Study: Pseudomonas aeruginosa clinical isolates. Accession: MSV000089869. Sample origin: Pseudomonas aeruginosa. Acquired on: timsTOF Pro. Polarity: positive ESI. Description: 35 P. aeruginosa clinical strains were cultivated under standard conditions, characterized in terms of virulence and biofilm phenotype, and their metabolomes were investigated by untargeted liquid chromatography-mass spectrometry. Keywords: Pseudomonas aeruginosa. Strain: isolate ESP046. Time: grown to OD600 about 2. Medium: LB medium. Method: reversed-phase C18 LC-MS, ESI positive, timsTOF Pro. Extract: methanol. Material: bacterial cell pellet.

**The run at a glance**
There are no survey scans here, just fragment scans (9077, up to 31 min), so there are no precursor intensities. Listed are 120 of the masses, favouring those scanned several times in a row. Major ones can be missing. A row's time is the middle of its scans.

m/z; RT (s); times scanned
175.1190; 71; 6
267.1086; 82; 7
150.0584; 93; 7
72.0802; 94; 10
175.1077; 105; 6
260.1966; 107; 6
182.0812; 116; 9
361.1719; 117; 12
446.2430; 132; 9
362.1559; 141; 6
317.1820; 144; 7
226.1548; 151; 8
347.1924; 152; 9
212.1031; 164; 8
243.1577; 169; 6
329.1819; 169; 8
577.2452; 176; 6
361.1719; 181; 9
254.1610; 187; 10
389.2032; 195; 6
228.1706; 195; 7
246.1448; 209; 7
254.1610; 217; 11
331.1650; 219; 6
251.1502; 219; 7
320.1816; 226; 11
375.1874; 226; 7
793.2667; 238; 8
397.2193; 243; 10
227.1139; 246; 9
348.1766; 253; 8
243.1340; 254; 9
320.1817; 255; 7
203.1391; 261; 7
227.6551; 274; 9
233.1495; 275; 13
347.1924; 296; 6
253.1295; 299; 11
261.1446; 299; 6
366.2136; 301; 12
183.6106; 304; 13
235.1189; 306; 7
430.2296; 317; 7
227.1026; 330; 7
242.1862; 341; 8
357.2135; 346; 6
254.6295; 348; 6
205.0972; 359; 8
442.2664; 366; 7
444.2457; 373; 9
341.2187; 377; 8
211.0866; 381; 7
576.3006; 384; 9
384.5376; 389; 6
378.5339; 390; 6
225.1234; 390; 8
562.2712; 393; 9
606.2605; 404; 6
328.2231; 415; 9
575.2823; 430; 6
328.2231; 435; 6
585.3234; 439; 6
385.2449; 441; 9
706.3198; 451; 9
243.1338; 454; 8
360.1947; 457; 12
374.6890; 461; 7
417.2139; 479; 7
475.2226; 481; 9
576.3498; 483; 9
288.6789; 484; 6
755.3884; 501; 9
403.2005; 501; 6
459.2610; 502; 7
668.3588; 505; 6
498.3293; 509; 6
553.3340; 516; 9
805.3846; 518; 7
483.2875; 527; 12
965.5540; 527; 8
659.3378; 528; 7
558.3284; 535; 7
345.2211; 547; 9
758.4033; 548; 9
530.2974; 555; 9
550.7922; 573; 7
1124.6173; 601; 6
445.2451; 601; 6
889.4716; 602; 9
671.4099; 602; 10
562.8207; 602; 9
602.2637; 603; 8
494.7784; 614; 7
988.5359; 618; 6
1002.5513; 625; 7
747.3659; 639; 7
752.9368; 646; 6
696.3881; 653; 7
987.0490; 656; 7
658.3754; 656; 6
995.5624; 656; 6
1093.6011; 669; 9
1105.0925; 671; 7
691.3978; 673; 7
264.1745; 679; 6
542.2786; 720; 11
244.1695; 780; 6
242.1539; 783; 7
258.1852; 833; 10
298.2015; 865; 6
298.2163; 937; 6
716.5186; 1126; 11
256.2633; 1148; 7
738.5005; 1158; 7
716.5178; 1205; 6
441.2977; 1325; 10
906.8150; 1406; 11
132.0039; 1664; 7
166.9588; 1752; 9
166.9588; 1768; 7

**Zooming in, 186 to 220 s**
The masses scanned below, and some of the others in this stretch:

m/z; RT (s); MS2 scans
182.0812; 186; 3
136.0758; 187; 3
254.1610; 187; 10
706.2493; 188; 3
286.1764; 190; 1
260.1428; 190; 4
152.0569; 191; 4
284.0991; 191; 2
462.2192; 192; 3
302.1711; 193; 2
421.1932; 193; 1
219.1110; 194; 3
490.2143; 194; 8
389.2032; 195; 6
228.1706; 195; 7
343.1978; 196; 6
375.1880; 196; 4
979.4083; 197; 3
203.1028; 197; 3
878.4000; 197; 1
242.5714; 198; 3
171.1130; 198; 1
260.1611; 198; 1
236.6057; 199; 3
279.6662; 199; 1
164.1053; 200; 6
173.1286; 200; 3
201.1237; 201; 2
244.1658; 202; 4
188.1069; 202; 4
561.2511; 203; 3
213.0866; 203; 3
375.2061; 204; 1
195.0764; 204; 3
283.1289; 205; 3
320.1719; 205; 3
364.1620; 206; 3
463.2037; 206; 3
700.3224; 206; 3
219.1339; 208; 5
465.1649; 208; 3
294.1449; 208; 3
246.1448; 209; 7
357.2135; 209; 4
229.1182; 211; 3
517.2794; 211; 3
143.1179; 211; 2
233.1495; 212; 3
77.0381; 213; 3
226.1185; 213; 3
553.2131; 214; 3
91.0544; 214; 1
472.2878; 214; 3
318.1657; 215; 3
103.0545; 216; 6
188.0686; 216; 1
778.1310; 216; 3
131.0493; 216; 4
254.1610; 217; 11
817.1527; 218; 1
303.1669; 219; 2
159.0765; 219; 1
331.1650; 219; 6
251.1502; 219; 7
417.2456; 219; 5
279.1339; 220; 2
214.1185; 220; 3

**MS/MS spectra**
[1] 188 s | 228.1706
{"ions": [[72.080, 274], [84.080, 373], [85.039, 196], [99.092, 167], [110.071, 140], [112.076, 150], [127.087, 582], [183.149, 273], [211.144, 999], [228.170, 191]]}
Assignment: Ion formula C11H22N3O2+; adduct and structure open. Class: Carboxylic acids and derivatives.
Candidates for C11H21N3O2 [M+H]+, with the chance of each:
  3-(4-aminobutyl)-6-propan-2-ylpiperazine-2,5-dione, CC(C)C1NC(=O)C(CCCCN)NC1=O (in silico) (0.10)
  other (0.90)
Annotated peaks:
  72.080 C4H10N+
  84.080 C5H10N+
  85.039 C3H5N2O+
  99.092 C5H11N2+
  110.071 C5H8N3+
  112.076 C6H10NO+
  127.087 C6H11N2O+
  183.149 C10H19N2O+
  211.144 C11H19N2O2+
  228.170 C11H22N3O2+ precursor

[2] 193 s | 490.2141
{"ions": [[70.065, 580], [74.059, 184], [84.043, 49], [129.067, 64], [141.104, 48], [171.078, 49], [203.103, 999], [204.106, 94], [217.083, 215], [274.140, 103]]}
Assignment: Ion C19H32N5O10+, likely [M+H]+ of C19H31N5O10; structure open. Class: Polypeptides.
Annotated peaks:
  70.065 C4H8N+
  74.059 C3H8NO+
  129.067 C5H9N2O2+
  203.103 C8H15N2O4+
  217.083 C8H13N2O5+
  274.140 C11H20N3O5+

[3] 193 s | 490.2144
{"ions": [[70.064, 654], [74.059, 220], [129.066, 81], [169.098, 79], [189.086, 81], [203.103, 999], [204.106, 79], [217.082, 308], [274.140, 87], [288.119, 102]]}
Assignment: Ion C19H32N5O10+, likely [M+H]+ of C19H31N5O10; structure open. Class: Polypeptides.
Annotated peaks:
  70.064 C4H8N+
  74.059 C3H8NO+
  129.066 C5H9N2O2+
  169.098 C8H13N2O2+
  189.086 C7H13N2O4+
  203.103 C8H15N2O4+
  217.082 C8H13N2O5+
  274.140 C11H20N3O5+
  288.119 C11H18N3O6+

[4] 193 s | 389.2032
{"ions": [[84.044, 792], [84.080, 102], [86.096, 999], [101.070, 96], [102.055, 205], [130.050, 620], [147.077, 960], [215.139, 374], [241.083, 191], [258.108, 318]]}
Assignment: Ion C16H29N4O7+, likely [M+H]+ of C16H28N4O7; structure open.
Candidates for C16H28N4O7 [M+H]+, with the chance of each:
  Leu-Glu-Gln, CC(C)CC(N)C(=O)NC(CCC(=O)O)C(=O)NC(CCC(N)=O)C(=O)O (0.09)
  Ile-Glu-Gln, CCC(C)C(N)C(=O)NC(CCC(=O)O)C(=O)NC(CCC(N)=O)C(=O)O (0.06)
  other (0.85)
Annotated peaks:
  84.044 C4H6NO+
  84.080 C5H10N+
  86.096 C5H12N+
  101.070 C4H9N2O+
  102.055 C4H8NO2+
  130.050 C5H8NO3+
  147.077 C5H11N2O3+
  215.139 C10H19N2O3+
  241.083 C10H13N2O5+
  258.108 C10H16N3O5+

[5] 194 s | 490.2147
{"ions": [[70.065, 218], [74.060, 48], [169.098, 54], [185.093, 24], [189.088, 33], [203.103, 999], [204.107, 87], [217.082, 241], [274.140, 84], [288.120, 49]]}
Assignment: Ion C19H32N5O10+, likely [M+H]+ of C19H31N5O10; structure open. Class: Polypeptides.
Annotated peaks:
  70.065 C4H8N+
  74.060 C3H8NO+
  169.098 C8H13N2O2+
  203.103 C8H15N2O4+
  217.082 C8H13N2O5+
  274.140 C11H20N3O5+

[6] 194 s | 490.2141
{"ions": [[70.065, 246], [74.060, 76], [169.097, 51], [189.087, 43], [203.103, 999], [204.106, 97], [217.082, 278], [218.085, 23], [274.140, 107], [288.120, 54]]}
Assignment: Ion C19H32N5O10+, likely [M+H]+ of C19H31N5O10; structure open. Class: Polypeptides.
Annotated peaks:
  70.065 C4H8N+
  74.060 C3H8NO+
  169.097 C8H13N2O2+
  189.087 C7H13N2O4+
  203.103 C8H15N2O4+
  217.082 C8H13N2O5+
  274.140 C11H20N3O5+
  288.120 C11H18N3O6+

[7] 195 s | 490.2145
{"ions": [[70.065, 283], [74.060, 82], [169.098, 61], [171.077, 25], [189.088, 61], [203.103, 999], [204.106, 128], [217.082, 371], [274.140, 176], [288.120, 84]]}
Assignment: Ion C19H32N5O10+, likely [M+H]+ of C19H31N5O10; structure open. Class: Polypeptides.
Annotated peaks:
  70.065 C4H8N+
  74.060 C3H8NO+
  169.098 C8H13N2O2+
  189.088 C7H13N2O4+
  203.103 C8H15N2O4+
  217.082 C8H13N2O5+
  274.140 C11H20N3O5+
  288.120 C11H18N3O6+

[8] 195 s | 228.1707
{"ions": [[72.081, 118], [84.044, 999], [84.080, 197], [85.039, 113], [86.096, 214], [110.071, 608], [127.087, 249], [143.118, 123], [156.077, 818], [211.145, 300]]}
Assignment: Ion C11H22N3O2+, likely [M+H]+ of C11H21N3O2; structure open.
Candidates for C11H21N3O2 [M+H]+, with the chance of each:
  CC(C)CC1NC(=O)C(CCCN)NC1=O (in silico) (0.10)
  3-(4-aminobutyl)-6-propan-2-ylpiperazine-2,5-dione, CC(C)C1NC(=O)C(CCCCN)NC1=O (in silico) (0.04)
  other (0.86)
Annotated peaks:
  72.081 C4H10N+
  84.044 C4H6NO+
  84.080 C5H10N+
  85.039 C3H5N2O+
  86.096 C5H12N+
  110.071 C5H8N3+
  127.087 C6H11N2O+
  143.118 C7H15N2O+
  156.077 C6H10N3O2+
  211.145 C11H19N2O2+

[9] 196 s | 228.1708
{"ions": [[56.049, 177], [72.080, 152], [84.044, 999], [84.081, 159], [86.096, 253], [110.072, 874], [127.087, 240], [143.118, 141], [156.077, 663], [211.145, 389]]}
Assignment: Ion C11H22N3O2+, likely [M+H]+ of C11H21N3O2; structure open.
Candidates for C11H21N3O2 [M+H]+, with the chance of each:
  CC(C)CC1NC(=O)C(CCCN)NC1=O (in silico) (0.10)
  3-(4-aminobutyl)-6-propan-2-ylpiperazine-2,5-dione, CC(C)C1NC(=O)C(CCCCN)NC1=O (in silico) (0.04)
  other (0.86)
Annotated peaks:
  56.049 C3H6N+
  72.080 C4H10N+
  84.044 C4H6NO+
  84.081 C5H10N+
  86.096 C5H12N+
  110.072 C5H8N3+
  127.087 C6H11N2O+
  143.118 C7H15N2O+
  156.077 C6H10N3O2+
  211.145 C11H19N2O2+

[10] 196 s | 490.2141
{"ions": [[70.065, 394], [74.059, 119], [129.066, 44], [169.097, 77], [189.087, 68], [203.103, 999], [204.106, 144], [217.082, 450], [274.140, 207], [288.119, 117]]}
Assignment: Ion C19H32N5O10+, likely [M+H]+ of C19H31N5O10; structure open. Class: Polypeptides.
Annotated peaks:
  70.065 C4H8N+
  74.059 C3H8NO+
  129.066 C5H9N2O2+
  169.097 C8H13N2O2+
  189.087 C7H13N2O4+
  203.103 C8H15N2O4+
  217.082 C8H13N2O5+
  274.140 C11H20N3O5+
  288.119 C11H18N3O6+

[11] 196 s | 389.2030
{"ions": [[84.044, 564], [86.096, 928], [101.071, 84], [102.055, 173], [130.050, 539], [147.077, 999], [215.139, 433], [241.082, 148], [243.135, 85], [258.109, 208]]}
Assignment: [M+H]+ of C16H28N4O7; a weak lead is Leu-Glu-Gln, CC(C)CC(N)C(=O)NC(CCC(=O)O)C(=O)NC(CCC(N)=O)C(=O)O or something close to it.
Candidates for C16H28N4O7 [M+H]+, with the chance of each:
  Leu-Glu-Gln, CC(C)CC(N)C(=O)NC(CCC(=O)O)C(=O)NC(CCC(N)=O)C(=O)O (0.09)
  Ile-Glu-Gln, CCC(C)C(N)C(=O)NC(CCC(=O)O)C(=O)NC(CCC(N)=O)C(=O)O (0.06)
  other (0.85)
Annotated peaks:
  84.044 C4H6NO+
  86.096 C5H12N+
  101.071 C4H9N2O+
  102.055 C4H8NO2+
  130.050 C5H8NO3+
  147.077 C5H11N2O3+
  215.139 C10H19N2O3+
  241.082 C10H13N2O5+
  243.135 C11H19N2O4+
  258.109 C10H16N3O5+

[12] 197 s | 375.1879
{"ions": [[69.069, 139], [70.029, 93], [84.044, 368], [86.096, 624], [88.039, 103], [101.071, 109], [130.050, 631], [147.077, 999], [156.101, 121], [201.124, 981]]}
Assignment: [M+H]+ of C15H26N4O7; a weak lead is Asp-Ile-Gln, CCC(C)C(NC(=O)C(N)CC(=O)O)C(=O)NC(CCC(N)=O)C(=O)O or something close to it. Class: Polypeptides.
Candidates for C15H26N4O7 [M+H]+, with the chance of each:
  Asp-Ile-Gln, CCC(C)C(NC(=O)C(N)CC(=O)O)C(=O)NC(CCC(N)=O)C(=O)O (0.37)
  other (0.63)
Annotated peaks:
  70.029 C3H4NO+
  84.044 C4H6NO+
  86.096 C5H12N+
  88.039 C3H6NO2+
  101.071 C4H9N2O+
  130.050 C5H8NO3+
  147.077 C5H11N2O3+
  156.101 C8H14NO2+
  201.124 C9H17N2O3+

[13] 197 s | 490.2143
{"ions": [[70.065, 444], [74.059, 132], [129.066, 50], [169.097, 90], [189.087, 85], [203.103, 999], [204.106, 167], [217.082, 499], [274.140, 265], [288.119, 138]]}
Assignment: Ion C19H32N5O10+, likely [M+H]+ of C19H31N5O10; structure open. Class: Polypeptides.
Annotated peaks:
  70.065 C4H8N+
  74.059 C3H8NO+
  129.066 C5H9N2O2+
  169.097 C8H13N2O2+
  189.087 C7H13N2O4+
  203.103 C8H15N2O4+
  217.082 C8H13N2O5+
  274.140 C11H20N3O5+
  288.119 C11H18N3O6+

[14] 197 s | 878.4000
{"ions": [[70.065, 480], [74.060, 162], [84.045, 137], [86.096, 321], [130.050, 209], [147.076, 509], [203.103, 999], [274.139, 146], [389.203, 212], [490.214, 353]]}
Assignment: By mass alone: 147.076 C5H11N2O3+, 130.050 C5H8NO3+, 84.045 C4H6NO+, 74.060 C3H8NO+, 70.065 C4H8N+.

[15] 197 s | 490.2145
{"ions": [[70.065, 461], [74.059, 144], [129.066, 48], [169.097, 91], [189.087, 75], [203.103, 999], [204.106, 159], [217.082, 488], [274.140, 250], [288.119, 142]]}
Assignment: Ion C19H32N5O10+, likely [M+H]+ of C19H31N5O10; structure open. Class: Polypeptides.
Annotated peaks:
  70.065 C4H8N+
  74.059 C3H8NO+
  129.066 C5H9N2O2+
  169.097 C8H13N2O2+
  189.087 C7H13N2O4+
  203.103 C8H15N2O4+
  217.082 C8H13N2O5+
  274.140 C11H20N3O5+
  288.119 C11H18N3O6+

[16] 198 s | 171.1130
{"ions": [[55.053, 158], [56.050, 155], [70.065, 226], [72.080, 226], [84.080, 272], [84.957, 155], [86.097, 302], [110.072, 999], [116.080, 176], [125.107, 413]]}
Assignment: Ion C8H15N2O2+, likely [M+H]+ of C8H14N2O2; structure open. Class: Carboxylic acids and derivatives.
Annotated peaks:
  55.053 C4H7+
  56.050 C3H6N+
  70.065 C4H8N+
  72.080 C4H10N+
  84.080 C5H10N+
  86.097 C5H12N+
  125.107 C7H13N2+

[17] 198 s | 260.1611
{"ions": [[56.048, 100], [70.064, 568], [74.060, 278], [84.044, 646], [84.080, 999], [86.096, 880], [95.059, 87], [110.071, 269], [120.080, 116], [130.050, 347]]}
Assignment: By mass alone: 130.050 C5H8NO3+, 120.080 C8H10N+, 86.096 C5H12N+, 84.044 C4H6NO+, 74.060 C3H8NO+.

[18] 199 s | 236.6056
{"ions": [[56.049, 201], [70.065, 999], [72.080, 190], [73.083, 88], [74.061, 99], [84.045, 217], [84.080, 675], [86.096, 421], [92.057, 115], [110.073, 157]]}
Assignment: No confident match or formula.

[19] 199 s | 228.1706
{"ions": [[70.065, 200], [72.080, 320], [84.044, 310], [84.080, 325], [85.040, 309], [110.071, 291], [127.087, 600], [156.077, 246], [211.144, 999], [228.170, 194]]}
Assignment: Ion C11H22N3O2+, likely [M+H]+ of C11H21N3O2; structure open.
Candidates for C11H21N3O2 [M+H]+, with the chance of each:
  CC(C)CC1NC(=O)C(CCCN)NC1=O (in silico) (0.10)
  3-(4-aminobutyl)-6-propan-2-ylpiperazine-2,5-dione, CC(C)C1NC(=O)C(CCCCN)NC1=O (in silico) (0.04)
  other (0.86)
Annotated peaks:
  70.065 C4H8N+
  72.080 C4H10N+
  84.044 C4H6NO+
  84.080 C5H10N+
  85.040 C3H5N2O+
  110.071 C5H8N3+
  127.087 C6H11N2O+
  156.077 C6H10N3O2+
  211.144 C11H19N2O2+
  228.170 C11H22N3O2+ precursor

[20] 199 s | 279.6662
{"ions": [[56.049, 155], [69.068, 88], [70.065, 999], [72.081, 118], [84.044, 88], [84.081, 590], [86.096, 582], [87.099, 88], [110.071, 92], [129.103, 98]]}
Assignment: By mass alone: 72.081 C4H10N+, 70.065 C4H8N+, 56.049 C3H6N+.

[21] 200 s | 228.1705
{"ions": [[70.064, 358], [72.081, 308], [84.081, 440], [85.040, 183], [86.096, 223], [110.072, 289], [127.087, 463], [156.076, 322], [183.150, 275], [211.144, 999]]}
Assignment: Ion C11H22N3O2+, likely [M+H]+ of C11H21N3O2; structure open.
Candidates for C11H21N3O2 [M+H]+, with the chance of each:
  CC(C)CC1NC(=O)C(CCCN)NC1=O (in silico) (0.10)
  3-(4-aminobutyl)-6-propan-2-ylpiperazine-2,5-dione, CC(C)C1NC(=O)C(CCCCN)NC1=O (in silico) (0.04)
  other (0.86)
Annotated peaks:
  72.081 C4H10N+
  84.081 C5H10N+
  85.040 C3H5N2O+
  86.096 C5H12N+
  110.072 C5H8N3+
  127.087 C6H11N2O+
  156.076 C6H10N3O2+
  183.150 C10H19N2O+
  211.144 C11H19N2O2+

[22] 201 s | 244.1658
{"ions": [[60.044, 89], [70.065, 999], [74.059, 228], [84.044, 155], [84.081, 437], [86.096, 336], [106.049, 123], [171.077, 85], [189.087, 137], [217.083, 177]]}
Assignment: Ion C11H22N3O3+, likely [M+H]+ of C11H21N3O3; structure open. Class: Carboxylic acids and derivatives.
Candidates for C11H21N3O3 [M+H]+, with the chance of each:
  Lysylproline, NCCCCC(N)C(=O)N1CCCC1C(=O)O (0.08)
  prolyllysine, NCCCCC(NC(=O)C1CCCN1)C(=O)O (0.04)
  other (0.88)
Annotated peaks:
  60.044 C2H6NO+
  70.065 C4H8N+
  74.059 C3H8NO+
  84.044 C4H6NO+
  84.081 C5H10N+
  86.096 C5H12N+
  106.049 C3H8NO3+
  171.077 C7H11N2O3+

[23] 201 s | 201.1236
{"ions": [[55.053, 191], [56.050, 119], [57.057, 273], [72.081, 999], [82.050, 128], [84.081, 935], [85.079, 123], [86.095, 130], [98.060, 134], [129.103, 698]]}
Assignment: Ion formula C9H17N2O3+; adduct and structure open.
Annotated peaks:
  56.050 C3H6N+
  72.081 C4H10N+
  84.081 C5H10N+
  98.060 C5H8NO+
  129.103 C6H13N2O+

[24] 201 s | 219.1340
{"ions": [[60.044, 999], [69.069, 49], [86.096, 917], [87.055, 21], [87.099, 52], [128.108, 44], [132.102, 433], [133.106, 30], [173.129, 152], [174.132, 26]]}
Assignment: C9H18N2O4, seen as [M+H]+. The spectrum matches Serylleucine, CC(C)CC(NC(=O)C(N)CO)C(=O)O (MSI level 2). Stereochemistry is not determined. Belongs to Organic acids and derivatives / Carboxylic acids and derivatives.
Annotated peaks:
  60.044 C2H6NO+
  86.096 C5H12N+
  87.055 C3H7N2O+
  128.108 C7H14NO+
  132.102 C6H14NO2+
  173.129 C8H17N2O2+

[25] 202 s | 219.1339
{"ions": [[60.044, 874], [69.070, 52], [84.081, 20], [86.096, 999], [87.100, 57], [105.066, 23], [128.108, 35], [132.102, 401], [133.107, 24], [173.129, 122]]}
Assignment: Neutral formula C9H18N2O4 ([M+H]+); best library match Serylleucine, SMILES C(C(C)C)C(NC(=O)C(N)CO)C(=O)O. No standard was run, so an isomer is possible. Class: Carboxylic acids and derivatives.
Annotated peaks:
  60.044 C2H6NO+
  86.096 C5H12N+
  105.066 C3H9N2O2+
  128.108 C7H14NO+
  132.102 C6H14NO2+
  173.129 C8H17N2O2+

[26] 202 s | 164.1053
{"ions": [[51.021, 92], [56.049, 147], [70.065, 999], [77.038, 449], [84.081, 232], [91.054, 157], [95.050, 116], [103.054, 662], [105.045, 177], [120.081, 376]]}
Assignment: By mass alone: 120.081 C8H10N+, 105.045 C6H5N2+, 103.054 C8H7+, 91.054 C7H7+, 84.081 C5H10N+, 70.065 C4H8N+, 56.049 C3H6N+.

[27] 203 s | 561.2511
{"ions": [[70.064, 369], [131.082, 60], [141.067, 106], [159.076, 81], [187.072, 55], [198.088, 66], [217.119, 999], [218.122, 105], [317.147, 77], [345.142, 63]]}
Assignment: Ion C22H37N6O11+, likely [M+H]+ of C22H36N6O11; structure open. Class: Polypeptides.
Annotated peaks:
  70.064 C4H8N+
  131.082 C5H11N2O2+
  141.067 C6H9N2O2+
  159.076 C6H11N2O3+
  198.088 C8H12N3O3+
  217.119 C9H17N2O4+
  345.142 C13H21N4O7+

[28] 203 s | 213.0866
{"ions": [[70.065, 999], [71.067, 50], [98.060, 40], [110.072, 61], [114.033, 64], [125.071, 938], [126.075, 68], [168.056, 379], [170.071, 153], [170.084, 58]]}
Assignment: Ion C9H13N2O4+, likely [M+H]+ of C9H12N2O4; structure open. Class: Carboxylic acids and derivatives.
Annotated peaks:
  70.065 C4H8N+
  98.060 C5H8NO+
  125.071 C6H9N2O+

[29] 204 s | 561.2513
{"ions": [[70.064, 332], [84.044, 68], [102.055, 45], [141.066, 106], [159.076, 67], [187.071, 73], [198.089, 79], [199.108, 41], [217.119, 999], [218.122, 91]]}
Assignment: Ion C22H37N6O11+, likely [M+H]+ of C22H36N6O11; structure open. Class: Polypeptides.
Annotated peaks:
  70.064 C4H8N+
  84.044 C4H6NO+
  102.055 C4H8NO2+
  141.066 C6H9N2O2+
  159.076 C6H11N2O3+
  187.071 C7H11N2O4+
  199.108 C9H15N2O3+
  217.119 C9H17N2O4+

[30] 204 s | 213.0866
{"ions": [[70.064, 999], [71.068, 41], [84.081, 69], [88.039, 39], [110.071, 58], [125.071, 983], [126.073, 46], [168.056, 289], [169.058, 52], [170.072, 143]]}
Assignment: Ion C9H13N2O4+, likely [M+H]+ of C9H12N2O4; structure open. Class: Carboxylic acids and derivatives.
Annotated peaks:
  70.064 C4H8N+
  84.081 C5H10N+
  125.071 C6H9N2O+

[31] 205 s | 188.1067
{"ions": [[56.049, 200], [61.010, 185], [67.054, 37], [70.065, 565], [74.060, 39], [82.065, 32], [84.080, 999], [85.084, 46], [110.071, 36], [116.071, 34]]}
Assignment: Ranked ion formulas (unconfirmed): C12H14NO+, score 0.87. Under C12H14NO+: fragment formulas: 84.080 C5H10N+, 70.065 C4H8N+, 56.049 C3H6N+.

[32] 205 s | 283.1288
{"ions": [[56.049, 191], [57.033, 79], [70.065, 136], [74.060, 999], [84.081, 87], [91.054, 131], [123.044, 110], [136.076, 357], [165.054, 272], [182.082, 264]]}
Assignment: Likely Thr-Tyr, CC(O)C(N)C(=O)NC(Cc1ccc(O)cc1)C(=O)O or a close isomer (C13H18N2O5, [M+H]+). Class: Carboxylic acids and derivatives.
Annotated peaks:
  56.049 C3H6N+
  57.033 C3H5O+
  70.065 C4H8N+
  74.060 C3H8NO+
  84.081 C5H10N+
  91.054 C7H7+
  123.044 C7H7O2+
  136.076 C8H10NO+
  165.054 C9H9O3+
  182.082 C9H12NO3+

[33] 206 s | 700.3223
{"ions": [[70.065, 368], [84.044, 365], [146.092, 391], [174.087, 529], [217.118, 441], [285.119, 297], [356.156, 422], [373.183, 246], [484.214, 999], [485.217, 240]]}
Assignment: Ranked ion formulas (unconfirmed): C39H46N3O9+, score 0.37. By mass alone: 174.087 C6H12N3O3+, 146.092 C5H12N3O2+, 84.044 C4H6NO+, 70.065 C4H8N+.

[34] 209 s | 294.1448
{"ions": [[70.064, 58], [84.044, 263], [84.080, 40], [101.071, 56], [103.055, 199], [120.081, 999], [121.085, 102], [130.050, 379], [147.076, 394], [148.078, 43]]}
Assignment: Likely Phe-Gln, NC(=O)CCC(NC(=O)C(N)Cc1ccccc1)C(=O)O or a close isomer (C14H19N3O4, [M+H]+). Class: Carboxylic acids and derivatives.
Annotated peaks:
  70.064 C4H8N+
  84.044 C4H6NO+
  101.071 C4H9N2O+
  103.055 C8H7+
  120.081 C8H10N+
  130.050 C5H8NO3+
  147.076 C5H11N2O3+

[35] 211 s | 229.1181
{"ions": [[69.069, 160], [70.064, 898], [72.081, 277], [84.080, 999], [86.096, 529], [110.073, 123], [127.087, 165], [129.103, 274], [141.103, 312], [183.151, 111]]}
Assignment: Best ion formula, uncertain: C10H17N2O4+. Class: Carboxylic acids and derivatives.
Annotated peaks:
  69.069 C5H9+
  70.064 C4H8N+
  72.081 C4H10N+
  84.080 C5H10N+
  86.096 C5H12N+
  127.087 C6H11N2O+
  129.103 C6H13N2O+
  141.103 C7H13N2O+

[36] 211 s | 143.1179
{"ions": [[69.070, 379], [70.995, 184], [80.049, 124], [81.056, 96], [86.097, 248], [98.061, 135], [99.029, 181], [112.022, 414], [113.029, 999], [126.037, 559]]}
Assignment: Best ion formula, uncertain: C7H15N2O+. This scan alone may not settle the call. Much of the strong signal is not assigned to this ion.

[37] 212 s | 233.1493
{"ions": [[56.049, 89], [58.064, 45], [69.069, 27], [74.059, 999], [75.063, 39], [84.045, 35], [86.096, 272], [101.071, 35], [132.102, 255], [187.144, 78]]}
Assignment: Ion C10H21N2O4+, likely [M+H]+ of C10H20N2O4; structure open. Class: Carboxylic acids and derivatives.
Annotated peaks:
  56.049 C3H6N+
  58.064 C3H8N+
  74.059 C3H8NO+
  86.096 C5H12N+
  132.102 C6H14NO2+
  187.144 C9H19N2O2+

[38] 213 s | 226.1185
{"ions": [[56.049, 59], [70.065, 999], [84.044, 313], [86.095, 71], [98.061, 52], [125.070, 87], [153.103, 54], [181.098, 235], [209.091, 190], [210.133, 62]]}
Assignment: Best ion formula, uncertain: C10H16N3O3+. This scan alone may not settle the call.
Annotated peaks:
  56.049 C3H6N+
  70.065 C4H8N+
  84.044 C4H6NO+
  98.061 C5H8NO+
  125.070 C6H9N2O+
  153.103 C8H13N2O+
  181.098 C9H13N2O2+

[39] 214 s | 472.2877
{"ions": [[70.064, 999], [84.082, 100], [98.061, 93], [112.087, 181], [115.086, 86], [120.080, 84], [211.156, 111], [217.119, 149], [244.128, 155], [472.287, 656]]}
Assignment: Ion C20H38N7O6+, likely [M+H]+ of C20H37N7O6; structure open. This scan alone may not settle the call.
Candidates for C20H37N7O6 [M+H]+, with the chance of each:
  CC(C)C(NC(=O)C(N)CCCNC(=N)N)C(=O)N1CCCC1C(=O)NC(C(=O)O)C(C)O (in silico) (0.14)
  other (0.86)
Annotated peaks:
  70.064 C4H8N+
  98.061 C5H8NO+
  112.087 C5H10N3+
  115.086 C5H11N2O+
  120.080 C8H10N+
  244.128 C8H16N6O3+•
  472.287 C20H38N7O6+ precursor

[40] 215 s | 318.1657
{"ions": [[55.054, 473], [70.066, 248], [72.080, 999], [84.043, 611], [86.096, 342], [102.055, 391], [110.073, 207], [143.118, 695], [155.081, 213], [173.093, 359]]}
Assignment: Ion C13H24N3O6+, likely [M+H]+ of C13H23N3O6; structure open.
Candidates for C13H23N3O6 [M+H]+, with the chance of each:
  Val-Ala-Glu, CC(NC(=O)C(N)C(C)C)C(=O)NC(CCC(=O)O)C(=O)O (0.10)
  Ala-Val-Glu, CC(N)C(=O)NC(C(=O)NC(CCC(=O)O)C(=O)O)C(C)C (0.09)
  Ala-Glu-Val, CC(N)C(=O)NC(CCC(=O)O)C(=O)NC(C(=O)O)C(C)C (0.07)
  Gly-Leu-Glu, CC(C)CC(NC(=O)CN)C(=O)NC(CCC(=O)O)C(=O)O (0.06)
  Val-Glu-Ala, CC(NC(=O)C(CCC(=O)O)NC(=O)C(N)C(C)C)C(=O)O (0.06)
  other (0.62)
Annotated peaks:
  55.054 C4H7+
  70.066 C4H8N+
  86.096 C5H12N+
  102.055 C4H8NO2+
  143.118 C7H15N2O+
  155.081 C7H11N2O2+

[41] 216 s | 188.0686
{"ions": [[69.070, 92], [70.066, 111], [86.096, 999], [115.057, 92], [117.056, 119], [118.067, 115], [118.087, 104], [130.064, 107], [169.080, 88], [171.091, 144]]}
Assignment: Best ion formula, uncertain: C9H11NNaO2+. This scan alone may not settle the call. Much of the strong signal is not assigned to this ion.

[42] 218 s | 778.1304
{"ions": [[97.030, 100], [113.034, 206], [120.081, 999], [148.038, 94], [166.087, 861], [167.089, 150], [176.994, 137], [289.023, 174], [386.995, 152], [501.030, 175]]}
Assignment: By mass alone: 166.087 C9H12NO2+, 120.081 C8H10N+, 113.034 C4H5N2O2+.

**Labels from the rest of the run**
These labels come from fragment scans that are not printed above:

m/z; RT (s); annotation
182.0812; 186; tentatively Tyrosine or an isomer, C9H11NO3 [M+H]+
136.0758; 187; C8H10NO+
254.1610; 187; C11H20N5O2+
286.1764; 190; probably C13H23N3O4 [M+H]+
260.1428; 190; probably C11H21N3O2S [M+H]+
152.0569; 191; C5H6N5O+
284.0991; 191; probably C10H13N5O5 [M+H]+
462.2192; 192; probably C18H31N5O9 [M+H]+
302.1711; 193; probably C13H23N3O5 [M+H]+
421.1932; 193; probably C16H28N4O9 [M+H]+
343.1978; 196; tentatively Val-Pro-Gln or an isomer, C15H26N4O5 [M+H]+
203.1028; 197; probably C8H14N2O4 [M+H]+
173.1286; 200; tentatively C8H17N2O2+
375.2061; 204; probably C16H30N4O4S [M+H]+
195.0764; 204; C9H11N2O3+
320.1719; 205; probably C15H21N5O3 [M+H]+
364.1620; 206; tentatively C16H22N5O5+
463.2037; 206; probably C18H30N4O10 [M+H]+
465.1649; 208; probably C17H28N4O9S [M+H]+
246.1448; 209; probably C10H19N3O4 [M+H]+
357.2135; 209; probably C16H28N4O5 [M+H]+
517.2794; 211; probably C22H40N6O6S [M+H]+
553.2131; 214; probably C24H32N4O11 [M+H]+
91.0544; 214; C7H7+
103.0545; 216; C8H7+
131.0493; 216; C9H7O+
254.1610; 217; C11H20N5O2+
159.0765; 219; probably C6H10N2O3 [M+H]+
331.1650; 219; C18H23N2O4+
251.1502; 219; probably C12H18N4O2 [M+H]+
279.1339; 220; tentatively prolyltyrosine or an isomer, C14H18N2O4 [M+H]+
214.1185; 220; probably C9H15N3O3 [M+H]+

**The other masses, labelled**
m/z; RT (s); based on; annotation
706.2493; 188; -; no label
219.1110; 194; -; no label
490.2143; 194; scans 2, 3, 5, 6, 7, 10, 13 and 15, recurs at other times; probably C19H31N5O10 [M+H]+ (perhaps background, or a peak's tail)
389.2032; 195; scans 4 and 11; tentatively Leu-Glu-Gln or an isomer, C16H28N4O7 [M+H]+
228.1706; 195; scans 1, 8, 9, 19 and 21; probably C11H21N3O2 [M+H]+
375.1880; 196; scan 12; tentatively Asp-Ile-Gln or an isomer, C15H26N4O7 [M+H]+
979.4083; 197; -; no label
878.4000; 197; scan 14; no label
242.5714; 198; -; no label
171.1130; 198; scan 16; probably C8H14N2O2 [M+H]+
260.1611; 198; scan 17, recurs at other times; no label (perhaps background, or a peak's tail)
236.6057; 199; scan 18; no label
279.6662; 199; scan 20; no label
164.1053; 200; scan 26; no label
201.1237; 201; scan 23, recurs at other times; C9H17N2O3+ (perhaps background, or a peak's tail)
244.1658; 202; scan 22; probably C11H21N3O3 [M+H]+
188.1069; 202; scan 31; no label
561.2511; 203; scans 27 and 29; probably C22H36N6O11 [M+H]+
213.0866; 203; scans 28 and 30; probably C9H12N2O4 [M+H]+
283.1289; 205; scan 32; likely Thr-Tyr or an isomer, C13H18N2O5 [M+H]+
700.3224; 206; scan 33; no label
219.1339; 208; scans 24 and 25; putatively Serylleucine or an isomer, C9H18N2O4 [M+H]+
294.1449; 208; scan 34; likely Phe-Gln or an isomer, C14H19N3O4 [M+H]+
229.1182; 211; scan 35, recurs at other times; tentatively C10H17N2O4+ (perhaps background, or a peak's tail)
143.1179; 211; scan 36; tentatively C7H15N2O+ (the spectrum may be mixed)
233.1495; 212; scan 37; probably C10H20N2O4 [M+H]+
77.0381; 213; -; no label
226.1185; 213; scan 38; tentatively C10H16N3O3+
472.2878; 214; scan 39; probably C20H37N7O6 [M+H]+
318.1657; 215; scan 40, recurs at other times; probably C13H23N3O6 [M+H]+ (perhaps background, or a peak's tail)
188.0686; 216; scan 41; tentatively C9H11NNaO2+ (the spectrum may be mixed)
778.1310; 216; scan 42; no label
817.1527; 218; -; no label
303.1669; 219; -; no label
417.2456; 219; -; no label